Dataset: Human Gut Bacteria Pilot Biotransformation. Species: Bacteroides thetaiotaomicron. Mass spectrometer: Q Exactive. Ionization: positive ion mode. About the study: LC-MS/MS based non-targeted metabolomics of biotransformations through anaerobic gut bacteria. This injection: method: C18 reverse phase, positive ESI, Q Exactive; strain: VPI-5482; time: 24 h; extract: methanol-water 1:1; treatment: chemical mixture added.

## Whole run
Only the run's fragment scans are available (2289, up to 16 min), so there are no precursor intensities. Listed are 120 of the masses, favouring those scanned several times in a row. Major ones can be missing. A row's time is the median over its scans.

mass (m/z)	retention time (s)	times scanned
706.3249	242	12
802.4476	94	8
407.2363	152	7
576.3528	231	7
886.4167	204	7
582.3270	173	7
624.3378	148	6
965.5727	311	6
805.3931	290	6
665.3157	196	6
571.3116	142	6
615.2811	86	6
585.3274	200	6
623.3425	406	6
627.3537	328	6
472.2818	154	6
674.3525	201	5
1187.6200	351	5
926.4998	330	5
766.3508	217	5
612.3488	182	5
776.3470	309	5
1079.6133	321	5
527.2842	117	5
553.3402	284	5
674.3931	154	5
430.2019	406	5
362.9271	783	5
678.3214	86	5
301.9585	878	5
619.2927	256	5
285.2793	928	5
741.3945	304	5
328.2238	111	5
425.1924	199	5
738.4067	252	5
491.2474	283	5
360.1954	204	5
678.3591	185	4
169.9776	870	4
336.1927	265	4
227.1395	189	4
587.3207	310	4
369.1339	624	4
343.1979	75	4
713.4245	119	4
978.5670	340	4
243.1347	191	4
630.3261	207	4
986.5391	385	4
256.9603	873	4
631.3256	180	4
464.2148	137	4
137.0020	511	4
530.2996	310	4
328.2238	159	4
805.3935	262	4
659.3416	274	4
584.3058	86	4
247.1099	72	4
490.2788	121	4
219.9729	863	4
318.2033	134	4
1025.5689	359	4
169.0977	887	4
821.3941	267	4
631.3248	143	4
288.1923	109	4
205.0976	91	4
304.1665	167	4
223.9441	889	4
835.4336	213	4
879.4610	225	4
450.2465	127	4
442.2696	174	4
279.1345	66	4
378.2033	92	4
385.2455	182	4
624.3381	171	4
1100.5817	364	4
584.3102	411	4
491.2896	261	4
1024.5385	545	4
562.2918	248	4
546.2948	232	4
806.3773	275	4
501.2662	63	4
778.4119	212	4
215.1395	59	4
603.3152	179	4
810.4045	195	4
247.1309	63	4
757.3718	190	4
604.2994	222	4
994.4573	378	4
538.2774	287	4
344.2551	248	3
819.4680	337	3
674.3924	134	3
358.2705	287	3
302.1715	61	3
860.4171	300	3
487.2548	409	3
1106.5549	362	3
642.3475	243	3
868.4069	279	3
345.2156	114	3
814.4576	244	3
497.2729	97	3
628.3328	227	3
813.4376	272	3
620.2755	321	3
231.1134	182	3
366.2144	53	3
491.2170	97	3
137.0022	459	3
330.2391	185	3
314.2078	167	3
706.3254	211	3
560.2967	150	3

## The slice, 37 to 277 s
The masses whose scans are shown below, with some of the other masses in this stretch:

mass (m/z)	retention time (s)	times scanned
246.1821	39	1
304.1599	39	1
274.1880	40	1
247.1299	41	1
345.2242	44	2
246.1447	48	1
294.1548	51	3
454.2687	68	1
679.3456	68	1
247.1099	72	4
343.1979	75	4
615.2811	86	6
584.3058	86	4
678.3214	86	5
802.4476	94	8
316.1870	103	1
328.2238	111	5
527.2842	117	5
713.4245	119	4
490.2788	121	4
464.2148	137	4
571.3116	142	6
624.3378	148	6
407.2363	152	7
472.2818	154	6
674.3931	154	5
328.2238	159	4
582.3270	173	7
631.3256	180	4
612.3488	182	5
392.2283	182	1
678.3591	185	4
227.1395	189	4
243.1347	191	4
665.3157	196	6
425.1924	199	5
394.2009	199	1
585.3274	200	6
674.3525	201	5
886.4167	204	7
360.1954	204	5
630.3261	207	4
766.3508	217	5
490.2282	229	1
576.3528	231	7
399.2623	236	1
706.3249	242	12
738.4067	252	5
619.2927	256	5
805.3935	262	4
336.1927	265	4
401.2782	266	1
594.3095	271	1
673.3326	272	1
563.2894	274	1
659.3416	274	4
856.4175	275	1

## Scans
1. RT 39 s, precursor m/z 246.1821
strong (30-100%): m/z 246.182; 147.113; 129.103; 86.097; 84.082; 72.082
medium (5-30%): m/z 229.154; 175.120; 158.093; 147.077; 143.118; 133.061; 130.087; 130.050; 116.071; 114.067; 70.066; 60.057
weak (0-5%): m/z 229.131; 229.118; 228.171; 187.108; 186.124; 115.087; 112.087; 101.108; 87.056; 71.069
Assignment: Likely formula C11H23N3O3 ([M+H]+, ion C11H24N3O3+). Confidence 0.95. Class: Carboxylic acids and derivatives.
Structure candidates for C11H23N3O3 [M+H]+, most likely first: 0.39 Valyllysine, CC(C)C(N)C(=O)NC(CCCCN)C(=O)O | 0.05 Lysylvaline, CC(C)C(NC(=O)C(N)CCCCN)C(=O)O | 0.56 something else
Peak formulas, by exact mass: 246.182 = C11H24N3O3+ (precursor) | 158.093 = C6H12N3O2+ (C5H12O lost) | 147.113 = C6H15N2O2+ (C5H9NO lost) | 147.077 = C5H11N2O3+ (C6H13N lost) | 143.118 = C7H15N2O+ | 133.061 = C4H9N2O3+ | 130.087 = C6H12NO2+ | 130.050 = C5H8NO3+ | 129.103 = C6H13N2O+ | 116.071 = C5H10NO2+ | 114.067 = C4H8N3O+ | 101.108 = C5H13N2+ | 86.097 = C5H12N+ | 84.082 = C5H10N+ | 72.082 = C4H10N+ | 70.066 = C4H8N+

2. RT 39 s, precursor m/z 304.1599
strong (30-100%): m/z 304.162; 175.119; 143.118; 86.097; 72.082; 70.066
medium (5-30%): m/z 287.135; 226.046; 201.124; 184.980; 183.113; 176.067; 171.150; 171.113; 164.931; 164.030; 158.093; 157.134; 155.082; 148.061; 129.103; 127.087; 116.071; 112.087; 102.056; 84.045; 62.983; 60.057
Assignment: Tentative composition C11H22N5O5+. Confidence 0.73.
Peak formulas, by exact mass: 304.162 = C11H22N5O5+ (precursor) | 201.124 = C9H17N2O3+ | 183.113 = C9H15N2O2+ | 176.067 = C5H10N3O4+ | 175.119 = C6H15N4O2+ | 171.150 = C9H19N2O+ | 171.113 = C8H15N2O2+ | 164.030 = C3H6N3O5+ | 158.093 = C6H12N3O2+ | 157.134 = C8H17N2O+ | 155.082 = C7H11N2O2+ | 148.061 = C5H10NO4+ | 143.118 = C7H15N2O+ | 129.103 = C6H13N2O+ | 127.087 = C6H11N2O+ | 116.071 = C5H10NO2+ | 112.087 = C5H10N3+ | 102.056 = C4H8NO2+ | 86.097 = C5H12N+ | 84.045 = C4H6NO+ | 72.082 = C4H10N+ | 70.066 = C4H8N+

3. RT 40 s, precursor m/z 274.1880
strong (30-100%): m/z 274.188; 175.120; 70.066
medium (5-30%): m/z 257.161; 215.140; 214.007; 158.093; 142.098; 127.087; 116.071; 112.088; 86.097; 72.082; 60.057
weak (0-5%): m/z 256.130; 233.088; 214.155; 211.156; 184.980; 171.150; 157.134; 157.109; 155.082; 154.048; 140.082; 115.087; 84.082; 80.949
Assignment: Likely formula C11H23N5O3 ([M+H]+, ion C11H24N5O3+). Confidence 0.95.
Structure candidates for C11H23N5O3 [M+H]+, most likely first: 0.20 Arg-Val, CC(C)C(NC(=O)C(N)CCCNC(=N)N)C(=O)O | 0.80 something else
Peak formulas, by exact mass: 274.188 = C11H24N5O3+ (precursor) | 257.161 = C11H21N4O3+ (NH3 lost) | 215.140 = C10H19N2O3+ (CH5N3 lost) | 214.155 = C10H20N3O2+ (CH4N2O lost) | 175.120 = C6H15N4O2+ (C5H9NO lost) | 171.150 = C9H19N2O+ | 158.093 = C6H12N3O2+ | 157.109 = C6H13N4O+ | 155.082 = C7H11N2O2+ | 142.098 = C6H12N3O+ | 127.087 = C6H11N2O+ | 116.071 = C5H10NO2+ | 115.087 = C5H11N2O+ | 112.088 = C5H10N3+ | 86.097 = C5H12N+ | 84.082 = C5H10N+ | 72.082 = C4H10N+ | 70.066 = C4H8N+

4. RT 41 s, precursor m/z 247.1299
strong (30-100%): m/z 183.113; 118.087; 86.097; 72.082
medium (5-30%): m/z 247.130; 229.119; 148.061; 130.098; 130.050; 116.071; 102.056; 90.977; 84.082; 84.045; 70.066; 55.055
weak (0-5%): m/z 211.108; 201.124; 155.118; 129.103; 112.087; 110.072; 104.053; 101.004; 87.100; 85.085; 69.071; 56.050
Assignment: [M+H]+ of C10H18N2O5; a weak lead is H-glu-val-oh, CC(C)C(NC(=O)C(N)CCC(=O)O)C(=O)O or something close to it. Confidence 0.52.
Structure candidates for C10H18N2O5 [M+H]+, most likely first: 0.42 H-glu-val-oh, CC(C)C(NC(=O)C(N)CCC(=O)O)C(=O)O | 0.11 gamma-glutamylvaline, CC(C)C(NC(=O)CCC(N)C(=O)O)C(=O)O | 0.47 something else
Peak formulas, by exact mass: 247.130 = C10H19N2O5+ (precursor) | 229.119 = C10H17N2O4+ (H2O lost) | 183.113 = C9H15N2O2+ (CH2O2 + H2O lost) | 148.061 = C5H10NO4+ (C5H9NO lost) | 130.050 = C5H8NO3+ | 118.087 = C5H12NO2+ | 116.071 = C5H10NO2+ | 102.056 = C4H8NO2+ | 86.097 = C5H12N+ | 84.082 = C5H10N+ | 84.045 = C4H6NO+ | 72.082 = C4H10N+ | 70.066 = C4H8N+ | 55.055 = C4H7+

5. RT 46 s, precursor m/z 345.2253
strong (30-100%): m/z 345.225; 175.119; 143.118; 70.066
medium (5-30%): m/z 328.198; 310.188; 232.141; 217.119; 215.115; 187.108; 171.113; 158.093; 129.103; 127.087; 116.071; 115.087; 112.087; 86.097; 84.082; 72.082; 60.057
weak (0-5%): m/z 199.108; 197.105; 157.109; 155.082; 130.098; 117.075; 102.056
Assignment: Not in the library, but it fragments like leucylisoleucylarginine (CCC(C)C(NC(=O)C(N)CC(C)C)C(=O)NC(CCCN=C(N)N)C(=O)O) offset by -56.0626 = -C4H8. Ion C14H29N6O4+, neutral C14H28N6O4. The scaffold is a hypothesis.
Peak formulas, by exact mass: 345.225 = C14H29N6O4+ (precursor) | 310.188 = C14H24N5O3+ (H2O + NH3 lost) | 232.141 = C8H18N5O3+ | 215.115 = C8H15N4O3+ | 187.108 = C8H15N2O3+ | 175.119 = C6H15N4O2+ | 171.113 = C8H15N2O2+ | 158.093 = C6H12N3O2+ | 157.109 = C6H13N4O+ | 143.118 = C7H15N2O+ | 130.098 = C5H12N3O+ | 129.103 = C6H13N2O+ | 116.071 = C5H10NO2+ | 115.087 = C5H11N2O+ | 112.087 = C5H10N3+ | 102.056 = C4H8NO2+ | 86.097 = C5H12N+ | 84.082 = C5H10N+ | 72.082 = C4H10N+ | 70.066 = C4H8N+

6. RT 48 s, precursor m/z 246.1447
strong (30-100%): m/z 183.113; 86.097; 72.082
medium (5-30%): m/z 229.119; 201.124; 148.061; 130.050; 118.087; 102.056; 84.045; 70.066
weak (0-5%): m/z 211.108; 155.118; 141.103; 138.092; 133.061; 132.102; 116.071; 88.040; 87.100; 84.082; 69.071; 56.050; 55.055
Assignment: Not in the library, but it fragments like Pyroglutamylvaline (CC(C)C(NC(=O)C1CCC(=O)N1)C(=O)O) offset by +17.0265 = +H3N. That gives C10H20N3O4+. The formula is firmer than the structure.
Peak formulas, by exact mass: 229.119 = C10H17N2O4+ (NH3 lost) | 211.108 = C10H15N2O3+ (H2O + NH3 lost) | 201.124 = C9H17N2O3+ (CH3NO lost) | 183.113 = C9H15N2O2+ (CH5NO2 lost) | 155.118 = C8H15N2O+ (C2H5NO3 lost) | 141.103 = C7H13N2O+ | 138.092 = C8H12NO+ | 118.087 = C5H12NO2+ | 116.071 = C5H10NO2+ | 102.056 = C4H8NO2+ | 88.040 = C3H6NO2+ | 86.097 = C5H12N+ | 84.082 = C5H10N+ | 84.045 = C4H6NO+ | 72.082 = C4H10N+ | 70.066 = C4H8N+ | 69.071 = C5H9+ | 56.050 = C3H6N+ | 55.055 = C4H7+

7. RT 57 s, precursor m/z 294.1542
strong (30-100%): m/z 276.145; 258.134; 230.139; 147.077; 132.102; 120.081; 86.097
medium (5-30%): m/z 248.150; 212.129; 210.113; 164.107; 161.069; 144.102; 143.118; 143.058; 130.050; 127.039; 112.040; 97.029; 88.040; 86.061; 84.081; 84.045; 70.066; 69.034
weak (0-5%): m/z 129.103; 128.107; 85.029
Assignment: Likely formula C12H23NO7 ([M+H]+, ion C12H24NO7+). Confidence 0.91.
Structure candidates for C12H23NO7 [M+H]+, most likely first: 0.07 CC(C)CC(NC(C=O)C(O)C(O)C(O)CO)C(=O)O | 0.06 CC(C)CC(NCC(=O)C(O)C(O)C(O)CO)C(=O)O | 0.87 something else
Peak formulas, by exact mass: 276.145 = C12H22NO6+ (H2O lost) | 258.134 = C12H20NO5+ (2 H2O lost) | 248.150 = C11H22NO5+ (CH2O2 lost) | 230.139 = C11H20NO4+ (CH2O2 + H2O lost) | 212.129 = C11H18NO3+ | 210.113 = C11H16NO3+ | 164.107 = C10H14NO+ | 144.102 = C7H14NO2+ | 132.102 = C6H14NO2+ | 130.050 = C5H8NO3+ | 128.107 = C7H14NO+ | 127.039 = C6H7O3+ | 120.081 = C8H10N+ | 112.040 = C5H6NO2+ | 97.029 = C5H5O2+ | 88.040 = C3H6NO2+ | 86.097 = C5H12N+ | 86.061 = C4H8NO+ | 85.029 = C4H5O2+ | 84.081 = C5H10N+ | 84.045 = C4H6NO+ | 70.066 = C4H8N+ | 69.034 = C4H5O+

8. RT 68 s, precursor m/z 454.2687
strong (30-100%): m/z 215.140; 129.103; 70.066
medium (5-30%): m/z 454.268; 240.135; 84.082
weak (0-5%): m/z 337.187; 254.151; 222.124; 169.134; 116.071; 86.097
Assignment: Likely formula C21H35N5O6 ([M+H]+, ion C21H36N5O6+). Confidence 0.98.
Structure candidates for C21H35N5O6 [M+H]+, most likely first: 0.21 CC(C)C(NC(=O)C1CCCN1C(=O)C(CCCCN)NC(=O)C1CCC(=O)N1)C(=O)O (in silico) | 0.79 something else
Peak formulas, by exact mass: 454.268 = C21H36N5O6+ (precursor) | 240.135 = C11H18N3O3+ | 215.140 = C10H19N2O3+ | 169.134 = C9H17N2O+ | 129.103 = C6H13N2O+ | 84.082 = C5H10N+ | 70.066 = C4H8N+

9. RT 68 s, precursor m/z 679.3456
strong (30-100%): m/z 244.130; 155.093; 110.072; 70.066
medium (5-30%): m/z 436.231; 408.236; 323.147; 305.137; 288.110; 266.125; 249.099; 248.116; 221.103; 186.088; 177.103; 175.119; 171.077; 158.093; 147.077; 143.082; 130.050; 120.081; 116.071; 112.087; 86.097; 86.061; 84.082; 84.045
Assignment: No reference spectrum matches. No formula scored well. Small ions: 171.077 C7H11N2O3+, 158.093 C6H12N3O2+, 155.093 C6H11N4O+, 147.077 C5H11N2O3+, 143.082 C6H11N2O2+, 130.050 C5H8NO3+, 120.081 C8H10N+, 116.071 C5H10NO2+, 112.087 C5H10N3+, 110.072 C5H8N3+, 86.097 C5H12N+, 86.061 C4H8NO+, 84.082 C5H10N+, 84.045 C4H6NO+, 70.066 C4H8N+. Possible markers: 110.072 (histidine immonium), 70.066 (proline immonium).

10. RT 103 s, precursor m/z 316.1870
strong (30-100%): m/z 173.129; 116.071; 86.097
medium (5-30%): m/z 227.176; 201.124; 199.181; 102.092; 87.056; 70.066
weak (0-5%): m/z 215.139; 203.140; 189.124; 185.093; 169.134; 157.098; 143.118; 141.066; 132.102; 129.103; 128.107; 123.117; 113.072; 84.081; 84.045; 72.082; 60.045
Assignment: The ion is C14H26N3O5+. Confidence 1.00. Class: Carboxylic acids and derivatives. May be an in-source fragment.
Peak formulas, by exact mass: 227.176 = C12H23N2O2+ (C2H3NO3 lost) | 201.124 = C9H17N2O3+ | 199.181 = C11H23N2O+ | 173.129 = C8H17N2O2+ | 116.071 = C5H10NO2+ | 102.092 = C5H12NO+ | 87.056 = C3H7N2O+ | 86.097 = C5H12N+ | 70.066 = C4H8N+

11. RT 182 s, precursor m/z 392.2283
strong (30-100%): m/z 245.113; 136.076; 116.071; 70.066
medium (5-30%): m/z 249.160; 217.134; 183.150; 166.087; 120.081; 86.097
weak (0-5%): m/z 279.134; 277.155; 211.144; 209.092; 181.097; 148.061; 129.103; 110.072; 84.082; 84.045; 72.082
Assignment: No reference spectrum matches. No formula scored well. Small ions: 136.076 C8H10NO+, 120.081 C8H10N+, 116.071 C5H10NO2+, 86.097 C5H12N+, 70.066 C4H8N+. Possible markers: 136.076 (tyrosine immonium), 120.081 (phenylalanine immonium), 86.097 (leucine or isoleucine immonium).

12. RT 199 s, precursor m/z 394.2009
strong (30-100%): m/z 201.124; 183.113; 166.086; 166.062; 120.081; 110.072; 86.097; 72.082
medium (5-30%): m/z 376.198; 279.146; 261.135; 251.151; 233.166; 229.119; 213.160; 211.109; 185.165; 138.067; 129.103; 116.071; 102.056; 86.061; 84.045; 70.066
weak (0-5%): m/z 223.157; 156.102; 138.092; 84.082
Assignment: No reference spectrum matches. No formula scored well. Small ions: 138.067 C6H8N3O+, 129.103 C6H13N2O+, 120.081 C8H10N+, 116.071 C5H10NO2+, 110.072 C5H8N3+, 102.056 C4H8NO2+, 86.097 C5H12N+, 86.061 C4H8NO+, 84.045 C4H6NO+, 72.082 C4H10N+, 70.066 C4H8N+. Possible markers: 120.081 (phenylalanine immonium), 110.072 (histidine immonium), 86.097 (leucine or isoleucine immonium).

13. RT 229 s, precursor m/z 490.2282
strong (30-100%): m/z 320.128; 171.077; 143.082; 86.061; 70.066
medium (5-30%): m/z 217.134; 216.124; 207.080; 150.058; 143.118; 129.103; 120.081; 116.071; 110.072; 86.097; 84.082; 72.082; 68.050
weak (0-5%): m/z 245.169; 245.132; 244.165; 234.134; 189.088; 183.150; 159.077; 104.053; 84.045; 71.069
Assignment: Tentative composition C22H36NO11+. This spectrum alone may not be enough to confirm it.

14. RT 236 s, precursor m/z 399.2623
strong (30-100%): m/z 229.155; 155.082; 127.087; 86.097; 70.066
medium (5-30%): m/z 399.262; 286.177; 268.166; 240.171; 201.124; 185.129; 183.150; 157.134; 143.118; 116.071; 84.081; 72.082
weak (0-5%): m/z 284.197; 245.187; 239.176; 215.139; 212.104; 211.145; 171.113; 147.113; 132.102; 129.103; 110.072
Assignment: Likely formula C19H34N4O5 ([M+H]+, ion C19H35N4O5+). Confidence 0.98.
Peak formulas, by exact mass: 399.262 = C19H35N4O5+ (precursor) | 286.177 = C13H24N3O4+ | 268.166 = C13H22N3O3+ | 240.171 = C12H22N3O2+ | 229.155 = C11H21N2O3+ | 201.124 = C9H17N2O3+ | 185.129 = C9H17N2O2+ | 183.150 = C10H19N2O+ | 157.134 = C8H17N2O+ | 155.082 = C7H11N2O2+ | 143.118 = C7H15N2O+ | 127.087 = C6H11N2O+ | 116.071 = C5H10NO2+ | 86.097 = C5H12N+ | 84.081 = C5H10N+ | 72.082 = C4H10N+ | 70.066 = C4H8N+

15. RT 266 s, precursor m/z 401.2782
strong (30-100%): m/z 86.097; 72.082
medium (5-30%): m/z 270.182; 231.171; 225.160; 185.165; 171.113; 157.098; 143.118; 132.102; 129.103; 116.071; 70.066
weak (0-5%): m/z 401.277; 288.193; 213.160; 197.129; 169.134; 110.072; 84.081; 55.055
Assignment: Likely formula C19H36N4O5 ([M+H]+, ion C19H37N4O5+). Confidence 0.99.
Peak formulas, by exact mass: 401.277 = C19H37N4O5+ (precursor) | 270.182 = C13H24N3O3+ | 231.171 = C11H23N2O3+ | 225.160 = C12H21N2O2+ | 185.165 = C10H21N2O+ | 171.113 = C8H15N2O2+ | 169.134 = C9H17N2O+ | 157.098 = C7H13N2O2+ | 143.118 = C7H15N2O+ | 132.102 = C6H14NO2+ | 129.103 = C6H13N2O+ | 116.071 = C5H10NO2+ | 86.097 = C5H12N+ | 72.082 = C4H10N+ | 70.066 = C4H8N+

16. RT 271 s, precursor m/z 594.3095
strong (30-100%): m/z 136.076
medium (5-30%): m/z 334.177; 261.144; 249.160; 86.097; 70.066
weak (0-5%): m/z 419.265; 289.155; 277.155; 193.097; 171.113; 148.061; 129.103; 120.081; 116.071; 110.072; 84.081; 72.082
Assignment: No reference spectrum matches. No formula scored well. Small ions: 136.076 C8H10NO+, 86.097 C5H12N+, 70.066 C4H8N+. Possible markers: 136.076 (tyrosine immonium), 86.097 (leucine or isoleucine immonium).

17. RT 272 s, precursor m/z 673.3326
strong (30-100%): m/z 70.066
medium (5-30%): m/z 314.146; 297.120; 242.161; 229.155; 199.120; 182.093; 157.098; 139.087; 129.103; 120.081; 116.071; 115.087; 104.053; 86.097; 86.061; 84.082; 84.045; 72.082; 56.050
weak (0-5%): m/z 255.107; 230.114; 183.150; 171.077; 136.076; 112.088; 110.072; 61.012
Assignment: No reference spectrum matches. No formula scored well. Small ions: 157.098 C7H13N2O2+, 129.103 C6H13N2O+, 120.081 C8H10N+, 116.071 C5H10NO2+, 115.087 C5H11N2O+, 86.097 C5H12N+, 86.061 C4H8NO+, 84.082 C5H10N+, 84.045 C4H6NO+, 72.082 C4H10N+, 70.066 C4H8N+. Possible markers: 86.097 (leucine or isoleucine immonium), 70.066 (proline immonium).

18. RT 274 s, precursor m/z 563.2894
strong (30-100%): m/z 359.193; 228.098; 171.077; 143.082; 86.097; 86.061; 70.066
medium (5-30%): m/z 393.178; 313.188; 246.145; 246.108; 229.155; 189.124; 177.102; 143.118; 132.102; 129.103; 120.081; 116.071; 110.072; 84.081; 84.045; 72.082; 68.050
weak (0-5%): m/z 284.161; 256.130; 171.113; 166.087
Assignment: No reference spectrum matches. No formula scored well. Small ions: 171.077 C7H11N2O3+, 143.118 C7H15N2O+, 143.082 C6H11N2O2+, 132.102 C6H14NO2+, 129.103 C6H13N2O+, 120.081 C8H10N+, 116.071 C5H10NO2+, 110.072 C5H8N3+, 86.097 C5H12N+, 86.061 C4H8NO+, 84.081 C5H10N+, 84.045 C4H6NO+, 72.082 C4H10N+, 70.066 C4H8N+, 68.050 C4H6N+. Possible markers: 120.081 (phenylalanine immonium), 86.097 (leucine or isoleucine immonium), 70.066 (proline immonium).

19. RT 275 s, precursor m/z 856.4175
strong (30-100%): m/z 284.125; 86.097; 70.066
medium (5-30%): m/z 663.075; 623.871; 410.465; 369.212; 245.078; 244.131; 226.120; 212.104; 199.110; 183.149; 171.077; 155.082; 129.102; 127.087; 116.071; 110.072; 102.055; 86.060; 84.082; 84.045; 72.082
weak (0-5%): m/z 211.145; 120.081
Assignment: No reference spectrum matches. No formula scored well. Small ions: 171.077 C7H11N2O3+, 155.082 C7H11N2O2+, 129.102 C6H13N2O+, 127.087 C6H11N2O+, 116.071 C5H10NO2+, 110.072 C5H8N3+, 102.055 C4H8NO2+, 86.097 C5H12N+, 86.060 C4H8NO+, 84.082 C5H10N+, 84.045 C4H6NO+, 72.082 C4H10N+, 70.066 C4H8N+. Possible markers: 110.072 (histidine immonium), 86.097 (leucine or isoleucine immonium), 84.045 (glutamate or glutamine fragment).

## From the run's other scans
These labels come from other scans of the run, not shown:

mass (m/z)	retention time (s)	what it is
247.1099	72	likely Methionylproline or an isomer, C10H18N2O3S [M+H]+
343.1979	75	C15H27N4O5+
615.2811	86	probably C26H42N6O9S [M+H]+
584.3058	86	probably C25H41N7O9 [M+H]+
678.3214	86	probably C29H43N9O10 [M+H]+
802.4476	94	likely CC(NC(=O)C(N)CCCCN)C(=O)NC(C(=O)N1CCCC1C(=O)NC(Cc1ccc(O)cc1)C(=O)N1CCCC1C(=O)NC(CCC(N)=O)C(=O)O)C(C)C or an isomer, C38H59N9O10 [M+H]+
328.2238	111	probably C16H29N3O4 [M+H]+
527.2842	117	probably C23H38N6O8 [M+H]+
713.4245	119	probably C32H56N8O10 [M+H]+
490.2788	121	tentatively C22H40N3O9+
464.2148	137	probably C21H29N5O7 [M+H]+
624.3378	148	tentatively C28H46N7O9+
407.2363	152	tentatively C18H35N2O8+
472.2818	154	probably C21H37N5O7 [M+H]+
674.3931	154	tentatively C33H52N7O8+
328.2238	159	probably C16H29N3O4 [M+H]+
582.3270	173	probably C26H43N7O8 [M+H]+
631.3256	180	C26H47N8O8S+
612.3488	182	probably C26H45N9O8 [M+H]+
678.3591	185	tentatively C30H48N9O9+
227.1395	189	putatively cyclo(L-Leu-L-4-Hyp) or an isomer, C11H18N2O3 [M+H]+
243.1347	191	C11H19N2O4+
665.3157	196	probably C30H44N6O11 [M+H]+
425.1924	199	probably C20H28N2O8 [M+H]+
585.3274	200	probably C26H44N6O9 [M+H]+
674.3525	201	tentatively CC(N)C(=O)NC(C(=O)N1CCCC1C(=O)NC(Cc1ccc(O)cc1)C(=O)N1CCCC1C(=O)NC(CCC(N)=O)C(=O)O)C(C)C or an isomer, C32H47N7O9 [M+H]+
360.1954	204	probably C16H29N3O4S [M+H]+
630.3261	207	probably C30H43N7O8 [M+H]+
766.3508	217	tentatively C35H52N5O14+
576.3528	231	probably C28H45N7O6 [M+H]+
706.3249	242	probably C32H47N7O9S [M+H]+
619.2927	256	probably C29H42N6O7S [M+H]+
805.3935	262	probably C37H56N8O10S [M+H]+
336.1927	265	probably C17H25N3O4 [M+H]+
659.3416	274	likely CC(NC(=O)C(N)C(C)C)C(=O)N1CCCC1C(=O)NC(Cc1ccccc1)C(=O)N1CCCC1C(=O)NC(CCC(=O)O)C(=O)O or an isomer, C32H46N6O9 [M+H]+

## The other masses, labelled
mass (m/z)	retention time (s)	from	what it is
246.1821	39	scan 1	probably C11H23N3O3 [M+H]+
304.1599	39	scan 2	tentatively C11H22N5O5+
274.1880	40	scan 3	probably C11H23N5O3 [M+H]+
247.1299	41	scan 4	tentatively H-glu-val-oh or an isomer, C10H18N2O5 [M+H]+
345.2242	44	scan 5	C14H29N6O4+
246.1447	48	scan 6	C10H20N3O4+
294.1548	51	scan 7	probably C12H23NO7 [M+H]+
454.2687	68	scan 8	probably C21H35N5O6 [M+H]+
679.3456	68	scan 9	unassigned
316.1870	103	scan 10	C14H26N3O5+
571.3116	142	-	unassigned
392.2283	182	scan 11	unassigned
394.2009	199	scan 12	unassigned
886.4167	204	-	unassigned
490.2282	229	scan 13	tentatively C22H36NO11+
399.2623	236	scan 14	probably C19H34N4O5 [M+H]+
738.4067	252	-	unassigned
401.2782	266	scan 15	probably C19H36N4O5 [M+H]+
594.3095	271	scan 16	unassigned
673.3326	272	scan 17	unassigned
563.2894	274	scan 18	unassigned
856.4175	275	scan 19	unassigned